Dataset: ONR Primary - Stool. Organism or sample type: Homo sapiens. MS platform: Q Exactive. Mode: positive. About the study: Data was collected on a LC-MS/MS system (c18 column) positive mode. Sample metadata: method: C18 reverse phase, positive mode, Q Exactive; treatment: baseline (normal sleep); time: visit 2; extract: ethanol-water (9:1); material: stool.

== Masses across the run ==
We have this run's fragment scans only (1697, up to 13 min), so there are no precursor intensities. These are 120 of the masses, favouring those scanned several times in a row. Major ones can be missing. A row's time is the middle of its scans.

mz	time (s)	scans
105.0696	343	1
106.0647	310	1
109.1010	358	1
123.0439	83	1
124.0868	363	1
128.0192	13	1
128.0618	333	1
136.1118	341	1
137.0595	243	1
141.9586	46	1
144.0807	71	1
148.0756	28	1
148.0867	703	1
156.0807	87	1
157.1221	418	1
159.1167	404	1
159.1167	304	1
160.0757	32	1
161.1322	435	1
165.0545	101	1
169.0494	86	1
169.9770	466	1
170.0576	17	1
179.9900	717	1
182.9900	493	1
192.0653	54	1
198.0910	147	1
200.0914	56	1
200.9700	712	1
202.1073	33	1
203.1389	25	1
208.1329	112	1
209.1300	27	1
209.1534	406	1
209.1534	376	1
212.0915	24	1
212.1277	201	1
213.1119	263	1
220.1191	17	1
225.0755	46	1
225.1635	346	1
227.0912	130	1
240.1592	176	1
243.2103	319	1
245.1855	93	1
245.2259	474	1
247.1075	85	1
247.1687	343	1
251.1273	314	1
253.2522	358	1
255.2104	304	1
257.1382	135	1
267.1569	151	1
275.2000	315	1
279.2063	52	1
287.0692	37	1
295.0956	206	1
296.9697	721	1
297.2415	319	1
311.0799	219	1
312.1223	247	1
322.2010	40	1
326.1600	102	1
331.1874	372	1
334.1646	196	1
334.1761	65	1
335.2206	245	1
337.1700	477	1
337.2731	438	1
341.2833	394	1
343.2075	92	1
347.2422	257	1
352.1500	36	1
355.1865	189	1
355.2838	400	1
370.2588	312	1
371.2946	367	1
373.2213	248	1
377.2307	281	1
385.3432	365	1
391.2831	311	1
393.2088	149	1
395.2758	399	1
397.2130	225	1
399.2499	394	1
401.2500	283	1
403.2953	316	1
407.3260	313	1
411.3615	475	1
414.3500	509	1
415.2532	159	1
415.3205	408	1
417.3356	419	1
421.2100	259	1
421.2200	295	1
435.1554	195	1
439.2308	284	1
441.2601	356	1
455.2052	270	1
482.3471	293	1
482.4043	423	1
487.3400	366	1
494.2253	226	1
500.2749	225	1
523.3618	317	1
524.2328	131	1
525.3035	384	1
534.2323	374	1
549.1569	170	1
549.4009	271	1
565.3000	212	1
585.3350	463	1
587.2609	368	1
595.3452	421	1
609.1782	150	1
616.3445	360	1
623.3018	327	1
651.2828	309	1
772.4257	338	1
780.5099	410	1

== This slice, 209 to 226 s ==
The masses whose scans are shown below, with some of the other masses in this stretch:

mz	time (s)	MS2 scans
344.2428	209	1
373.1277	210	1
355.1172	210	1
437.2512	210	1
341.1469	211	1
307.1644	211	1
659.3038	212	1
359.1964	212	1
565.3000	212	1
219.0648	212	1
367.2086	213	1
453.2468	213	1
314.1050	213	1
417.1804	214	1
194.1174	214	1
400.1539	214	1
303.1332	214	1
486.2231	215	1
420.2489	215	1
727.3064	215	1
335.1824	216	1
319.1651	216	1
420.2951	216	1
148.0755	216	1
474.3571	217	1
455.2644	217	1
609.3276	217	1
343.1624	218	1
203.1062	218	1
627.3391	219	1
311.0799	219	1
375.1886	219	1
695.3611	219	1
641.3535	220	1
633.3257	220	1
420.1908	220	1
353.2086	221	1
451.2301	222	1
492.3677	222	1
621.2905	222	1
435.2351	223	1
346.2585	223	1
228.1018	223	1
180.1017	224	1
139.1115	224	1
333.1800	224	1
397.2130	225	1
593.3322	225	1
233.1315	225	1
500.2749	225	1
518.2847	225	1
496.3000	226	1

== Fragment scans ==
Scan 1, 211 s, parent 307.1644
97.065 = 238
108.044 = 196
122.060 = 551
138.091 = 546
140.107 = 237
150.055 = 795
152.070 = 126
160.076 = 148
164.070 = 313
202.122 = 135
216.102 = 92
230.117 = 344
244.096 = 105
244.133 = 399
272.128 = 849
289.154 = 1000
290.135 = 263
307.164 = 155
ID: Ion formula C16H23N2O4+; adduct and structure open. Confidence 0.98.

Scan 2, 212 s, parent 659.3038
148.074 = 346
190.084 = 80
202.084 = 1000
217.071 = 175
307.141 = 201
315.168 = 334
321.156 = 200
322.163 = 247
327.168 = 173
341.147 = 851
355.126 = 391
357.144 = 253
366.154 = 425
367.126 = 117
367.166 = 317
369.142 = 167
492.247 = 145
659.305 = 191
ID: C34H44N4NaO8+; most likely C17H22N2O4 as [2M+Na]+. No structure assigned. This ion alone may not settle the call. Confidence 0.72.

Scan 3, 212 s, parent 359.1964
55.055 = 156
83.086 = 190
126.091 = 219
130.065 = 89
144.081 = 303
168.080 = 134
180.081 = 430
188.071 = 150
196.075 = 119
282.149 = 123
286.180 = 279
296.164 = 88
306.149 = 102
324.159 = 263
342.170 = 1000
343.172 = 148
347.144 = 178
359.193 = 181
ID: Assigned ions: 342.170 C20H24NO4+, 180.081 C13H10N+. C20H27N2O4+; most likely C20H26N2O4 as [M+H]+. No structure assigned. Confidence 0.84.
Possible structures for C20H26N2O4 [M+H]+ (probability): 0.17 O=C(O)CCCCCCCC1NC(C(=O)O)Cc2c1[nH]c1ccccc21 (in silico) | 0.83 other

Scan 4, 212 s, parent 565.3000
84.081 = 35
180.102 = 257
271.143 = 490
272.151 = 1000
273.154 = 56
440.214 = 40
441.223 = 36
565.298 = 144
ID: Assigned product ions: 271.143 C16H19N2O2+, 180.102 C10H14NO2+. Tentative composition C31H41N4O6+. Confidence 0.58.

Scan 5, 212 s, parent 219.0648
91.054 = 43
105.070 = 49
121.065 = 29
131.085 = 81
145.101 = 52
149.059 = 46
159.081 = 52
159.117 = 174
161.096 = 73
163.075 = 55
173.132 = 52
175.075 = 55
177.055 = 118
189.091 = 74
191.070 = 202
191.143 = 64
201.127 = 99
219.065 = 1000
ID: Ion formula C12H11O4+; adduct and structure open. Confidence 0.97.

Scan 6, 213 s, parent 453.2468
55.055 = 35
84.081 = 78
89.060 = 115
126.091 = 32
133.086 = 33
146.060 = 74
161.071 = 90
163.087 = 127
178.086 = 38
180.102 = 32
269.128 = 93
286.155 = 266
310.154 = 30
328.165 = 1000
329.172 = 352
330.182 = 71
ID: Ion formula C25H33N4O4+; adduct and structure open. Confidence 0.96.

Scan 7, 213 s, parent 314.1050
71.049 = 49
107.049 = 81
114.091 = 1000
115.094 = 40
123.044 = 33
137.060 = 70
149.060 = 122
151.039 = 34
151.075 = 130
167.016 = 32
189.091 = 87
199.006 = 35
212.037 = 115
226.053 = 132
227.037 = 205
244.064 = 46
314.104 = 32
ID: Fragments: 227.037 C10H11O4S+, 114.091 C6H12NO+. C14H20NO5S+; most likely C14H19NO5S as [M+H]+. No structure assigned. Confidence 0.97.

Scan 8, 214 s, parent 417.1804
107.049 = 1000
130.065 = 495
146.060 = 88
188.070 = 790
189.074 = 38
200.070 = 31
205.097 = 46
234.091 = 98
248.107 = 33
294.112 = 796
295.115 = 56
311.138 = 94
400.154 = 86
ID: Fragment formulas: 294.112 C18H16NO3+, 188.070 C11H10NO2+, 130.065 C9H8N+, 107.049 C7H7O+. C25H25N2O4+; most likely C25H24N2O4 as [M+H]+. No structure assigned. Confidence 0.99.

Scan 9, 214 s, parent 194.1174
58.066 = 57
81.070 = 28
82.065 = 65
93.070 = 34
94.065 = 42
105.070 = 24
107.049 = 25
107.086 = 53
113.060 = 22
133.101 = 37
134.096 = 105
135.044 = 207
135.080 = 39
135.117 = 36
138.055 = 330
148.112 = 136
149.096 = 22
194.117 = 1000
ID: Assigned product ions: 148.112 C10H14N+, 138.055 C7H8NO2+, 135.044 C8H7O2+, 134.096 C9H12N+, 82.065 C5H8N+, 58.066 C3H8N+. C11H16NO2+; most likely C11H15NO2 as [M+H]+. No structure assigned. Confidence 0.86.
Possible structures for C11H15NO2 [M+H]+ (probability): 0.15 Isobutamben, CC(C)COC(=O)c1ccc(N)cc1 | 0.85 other

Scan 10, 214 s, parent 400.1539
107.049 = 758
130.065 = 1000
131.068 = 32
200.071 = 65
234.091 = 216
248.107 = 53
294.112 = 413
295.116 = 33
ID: Comes out with scan 8, and together they fit one molecule, C25H24N2O4, as [M+H]+ there and [M+H-NH3]+ here. That would make the ion C25H22NO4+.

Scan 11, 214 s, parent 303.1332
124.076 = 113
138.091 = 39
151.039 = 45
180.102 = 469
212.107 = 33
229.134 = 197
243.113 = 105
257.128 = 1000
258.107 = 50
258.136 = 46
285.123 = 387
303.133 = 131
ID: Peaks explained: 285.123 C16H17N2O3+, 257.128 C15H17N2O2+, 243.113 C14H15N2O2+, 229.134 C14H17N2O+, 180.102 C10H14NO2+, 124.076 C7H10NO+. C16H19N2O4+; most likely C16H18N2O4 as [M+H]+. No structure assigned. Confidence 0.92.
Possible structures for C16H18N2O4 [M+H]+ (probability): 0.17 C=CC1=C(C)C(=CC2=C(C)C(CCC(=O)O)C(=O)N2)NC1=O | 0.83 other

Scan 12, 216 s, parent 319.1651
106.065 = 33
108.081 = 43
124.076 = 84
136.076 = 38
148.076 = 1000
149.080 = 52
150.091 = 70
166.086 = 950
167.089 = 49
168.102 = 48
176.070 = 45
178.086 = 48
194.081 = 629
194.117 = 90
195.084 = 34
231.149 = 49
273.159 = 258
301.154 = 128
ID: Comes out with scan 2, and the two masses fit one molecule, C17H22N2O4, as [2M+Na]+ there and [M+H]+ here. That would make the ion C17H23N2O4+.

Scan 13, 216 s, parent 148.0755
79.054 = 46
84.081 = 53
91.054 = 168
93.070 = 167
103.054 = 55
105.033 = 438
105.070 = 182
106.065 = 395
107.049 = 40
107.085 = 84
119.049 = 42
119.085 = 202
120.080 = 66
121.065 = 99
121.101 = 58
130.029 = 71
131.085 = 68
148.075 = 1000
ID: Fragments: 106.065 C7H8N+, 105.070 C8H9+, 105.033 C7H5O+. Ion formula C9H10NO+; adduct and structure open. Confidence 1.00.
Possible structures (probability): 0.11 3-amino-3-phenylpropionic acid, NC(CC(=O)O)c1ccccc1 as [M+H-H2O]+ | 0.04 3-hydroxy-3-phenylpropionitrile, N#CCC(O)c1ccccc1 as [M+H]+ | 0.85 other

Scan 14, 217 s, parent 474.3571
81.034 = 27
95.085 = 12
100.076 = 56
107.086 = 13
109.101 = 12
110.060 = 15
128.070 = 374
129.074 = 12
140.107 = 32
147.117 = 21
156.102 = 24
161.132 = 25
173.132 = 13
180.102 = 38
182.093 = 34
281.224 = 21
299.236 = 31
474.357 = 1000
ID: Fragment formulas: 180.102 C10H14NO2+, 128.070 C6H10NO2+, 100.076 C5H10NO+. Ion formula C29H48NO4+; adduct and structure open. Confidence 0.93. Class: Steroids and steroid derivatives.

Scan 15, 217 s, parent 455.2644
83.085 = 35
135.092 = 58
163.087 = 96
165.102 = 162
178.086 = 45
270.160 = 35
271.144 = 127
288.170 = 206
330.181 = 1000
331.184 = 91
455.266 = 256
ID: Assigned ions: 330.181 C18H24N3O3+, 288.170 C16H22N3O2+, 165.102 C9H13N2O+. Ion formula C25H35N4O4+; adduct and structure open. Confidence 0.91.

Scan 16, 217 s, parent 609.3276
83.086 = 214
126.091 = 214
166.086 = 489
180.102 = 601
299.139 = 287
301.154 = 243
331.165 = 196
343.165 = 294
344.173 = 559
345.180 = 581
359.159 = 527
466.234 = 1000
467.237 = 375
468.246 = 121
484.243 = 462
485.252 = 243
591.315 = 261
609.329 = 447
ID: Assigned product ions: 466.234 C26H32N3O5+, 180.102 C10H14NO2+. C33H45N4O7+; most likely C33H44N4O7 as [M+H]+. No structure assigned. Confidence 0.93. Class: Tetrapyrroles and derivatives.

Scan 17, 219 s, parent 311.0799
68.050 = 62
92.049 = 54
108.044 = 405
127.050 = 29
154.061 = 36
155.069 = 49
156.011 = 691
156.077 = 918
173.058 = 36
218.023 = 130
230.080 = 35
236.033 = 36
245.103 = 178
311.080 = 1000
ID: Peaks explained: 156.077 C6H10N3O2+, 156.011 C6H6NO2S+. Putatively Sulfadimethoxine (C12H14N4O4S, [M+H]+): COc1cc(NS(=O)(=O)c2ccc(N)cc2)nc(OC)n1. Compound class: Benzenoids > Benzene and substituted derivatives.

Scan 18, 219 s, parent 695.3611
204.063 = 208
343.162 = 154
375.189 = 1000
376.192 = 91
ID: Best formula C39H44F2N8O2 as [M+H]+; not identified further.

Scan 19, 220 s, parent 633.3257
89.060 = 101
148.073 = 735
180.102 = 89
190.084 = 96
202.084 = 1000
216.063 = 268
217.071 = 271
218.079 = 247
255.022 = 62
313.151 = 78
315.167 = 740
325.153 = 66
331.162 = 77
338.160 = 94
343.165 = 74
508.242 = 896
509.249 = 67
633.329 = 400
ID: C33H46N4NaO7+; most likely C33H46N4O7 as [M+Na]+. No structure assigned. Confidence 0.85. Class: Tetrapyrroles and derivatives. This ion alone may not settle the call.

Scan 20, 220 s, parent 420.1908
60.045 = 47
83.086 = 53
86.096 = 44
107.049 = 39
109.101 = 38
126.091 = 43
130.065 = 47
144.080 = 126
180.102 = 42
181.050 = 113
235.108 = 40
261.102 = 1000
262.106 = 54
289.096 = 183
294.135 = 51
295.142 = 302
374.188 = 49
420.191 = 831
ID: Fragments: 261.102 C17H13N2O+, 181.050 C9H9O4+, 144.080 C10H10N+, 130.065 C9H8N+, 83.086 C6H11+, 60.045 C2H6NO+. Tentative composition C24H26N3O4+. Confidence 0.61.

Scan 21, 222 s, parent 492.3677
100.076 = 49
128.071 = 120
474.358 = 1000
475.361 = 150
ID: Fragments: 474.358 C29H48NO4+, 128.071 C6H10NO2+, 100.076 C5H10NO+. C29H50NO5+; most likely C29H49NO5 as [M+H]+. No structure assigned. Confidence 0.91. Class: Steroids and steroid derivatives.

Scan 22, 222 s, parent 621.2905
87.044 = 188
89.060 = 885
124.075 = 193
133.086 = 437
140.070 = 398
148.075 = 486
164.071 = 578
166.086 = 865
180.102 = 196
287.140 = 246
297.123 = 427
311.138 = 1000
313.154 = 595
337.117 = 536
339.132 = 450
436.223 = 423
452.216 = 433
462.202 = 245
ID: Assigned product ions: 311.138 C18H19N2O3+, 166.086 C9H12NO2+. C33H41N4O8+; most likely C33H40N4O8 as [M+H]+. No structure assigned. Confidence 0.93. Class: Tetrapyrroles and derivatives.

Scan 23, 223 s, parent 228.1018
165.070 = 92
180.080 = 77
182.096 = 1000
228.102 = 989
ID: Fragment formulas: 182.096 C13H12N+, 180.080 C13H10N+, 165.070 C13H9+. Ion formula C14H14NO2+; adduct and structure open. Confidence 1.00.

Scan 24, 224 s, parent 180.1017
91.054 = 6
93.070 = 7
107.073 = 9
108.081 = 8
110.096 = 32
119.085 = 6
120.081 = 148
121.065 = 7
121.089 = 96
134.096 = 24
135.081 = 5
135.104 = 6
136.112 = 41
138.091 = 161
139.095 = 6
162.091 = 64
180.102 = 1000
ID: Peaks explained: 138.091 C8H12NO+, 120.081 C8H10N+. Ion formula C10H14NO2+; adduct and structure open. Confidence 0.99.

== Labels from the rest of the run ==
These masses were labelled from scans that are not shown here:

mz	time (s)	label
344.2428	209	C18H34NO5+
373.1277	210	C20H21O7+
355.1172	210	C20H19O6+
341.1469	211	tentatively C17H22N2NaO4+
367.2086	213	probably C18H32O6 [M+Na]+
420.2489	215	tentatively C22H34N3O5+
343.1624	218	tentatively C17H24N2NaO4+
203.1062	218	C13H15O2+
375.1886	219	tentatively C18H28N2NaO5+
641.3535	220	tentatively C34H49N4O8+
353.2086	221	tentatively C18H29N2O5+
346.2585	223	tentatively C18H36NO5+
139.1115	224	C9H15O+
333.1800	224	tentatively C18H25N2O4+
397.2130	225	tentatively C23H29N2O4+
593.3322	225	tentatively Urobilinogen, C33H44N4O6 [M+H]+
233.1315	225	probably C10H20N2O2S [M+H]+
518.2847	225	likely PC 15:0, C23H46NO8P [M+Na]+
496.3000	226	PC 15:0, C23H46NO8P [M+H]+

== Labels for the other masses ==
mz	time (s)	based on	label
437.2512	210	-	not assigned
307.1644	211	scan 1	C16H23N2O4+
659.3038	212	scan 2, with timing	probably [2M+Na]+ of the molecule that gives 319.1651 (C17H22N2O4)
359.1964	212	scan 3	probably C20H26N2O4 [M+H]+
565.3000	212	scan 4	tentatively C31H41N4O6+
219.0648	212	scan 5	C12H11O4+
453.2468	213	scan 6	C25H33N4O4+
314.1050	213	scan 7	probably C14H19NO5S [M+H]+
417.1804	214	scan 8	probably C25H24N2O4 [M+H]+
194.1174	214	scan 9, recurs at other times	probably C11H15NO2 [M+H]+ (perhaps background, or a peak's tail)
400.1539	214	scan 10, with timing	probably [M+H-NH3]+ of the molecule that gives 417.1804 (C25H24N2O4)
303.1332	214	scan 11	probably C16H18N2O4 [M+H]+
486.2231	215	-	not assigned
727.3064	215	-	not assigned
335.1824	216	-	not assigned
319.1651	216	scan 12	probably C17H22N2O4 [M+H]+
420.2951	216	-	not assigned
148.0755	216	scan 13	C9H10NO+
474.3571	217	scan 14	C29H48NO4+
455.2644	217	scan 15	C25H35N4O4+
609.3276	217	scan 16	probably C33H44N4O7 [M+H]+
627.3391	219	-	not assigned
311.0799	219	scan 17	putatively Sulfadimethoxine, C12H14N4O4S [M+H]+, often an added standard
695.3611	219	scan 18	probably C39H44F2N8O2 [M+H]+
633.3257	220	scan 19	probably C33H46N4O7 [M+Na]+
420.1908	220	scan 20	tentatively C24H26N3O4+
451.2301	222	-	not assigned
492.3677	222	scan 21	probably C29H49NO5 [M+H]+
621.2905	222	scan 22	probably C33H40N4O8 [M+H]+
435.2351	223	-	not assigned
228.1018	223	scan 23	C14H14NO2+
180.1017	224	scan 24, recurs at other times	C10H14NO2+ (perhaps background, or a peak's tail)
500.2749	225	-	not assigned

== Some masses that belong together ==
- At 214 s, 2 masses probably come from one molecule, C25H24N2O4: 417.1804 [M+H]+ and 400.1539 [M+H-NH3]+.
- At 216 s, 2 masses probably come from one molecule, C17H22N2O4: 319.1651 [M+H]+ and 659.3038 [2M+Na]+.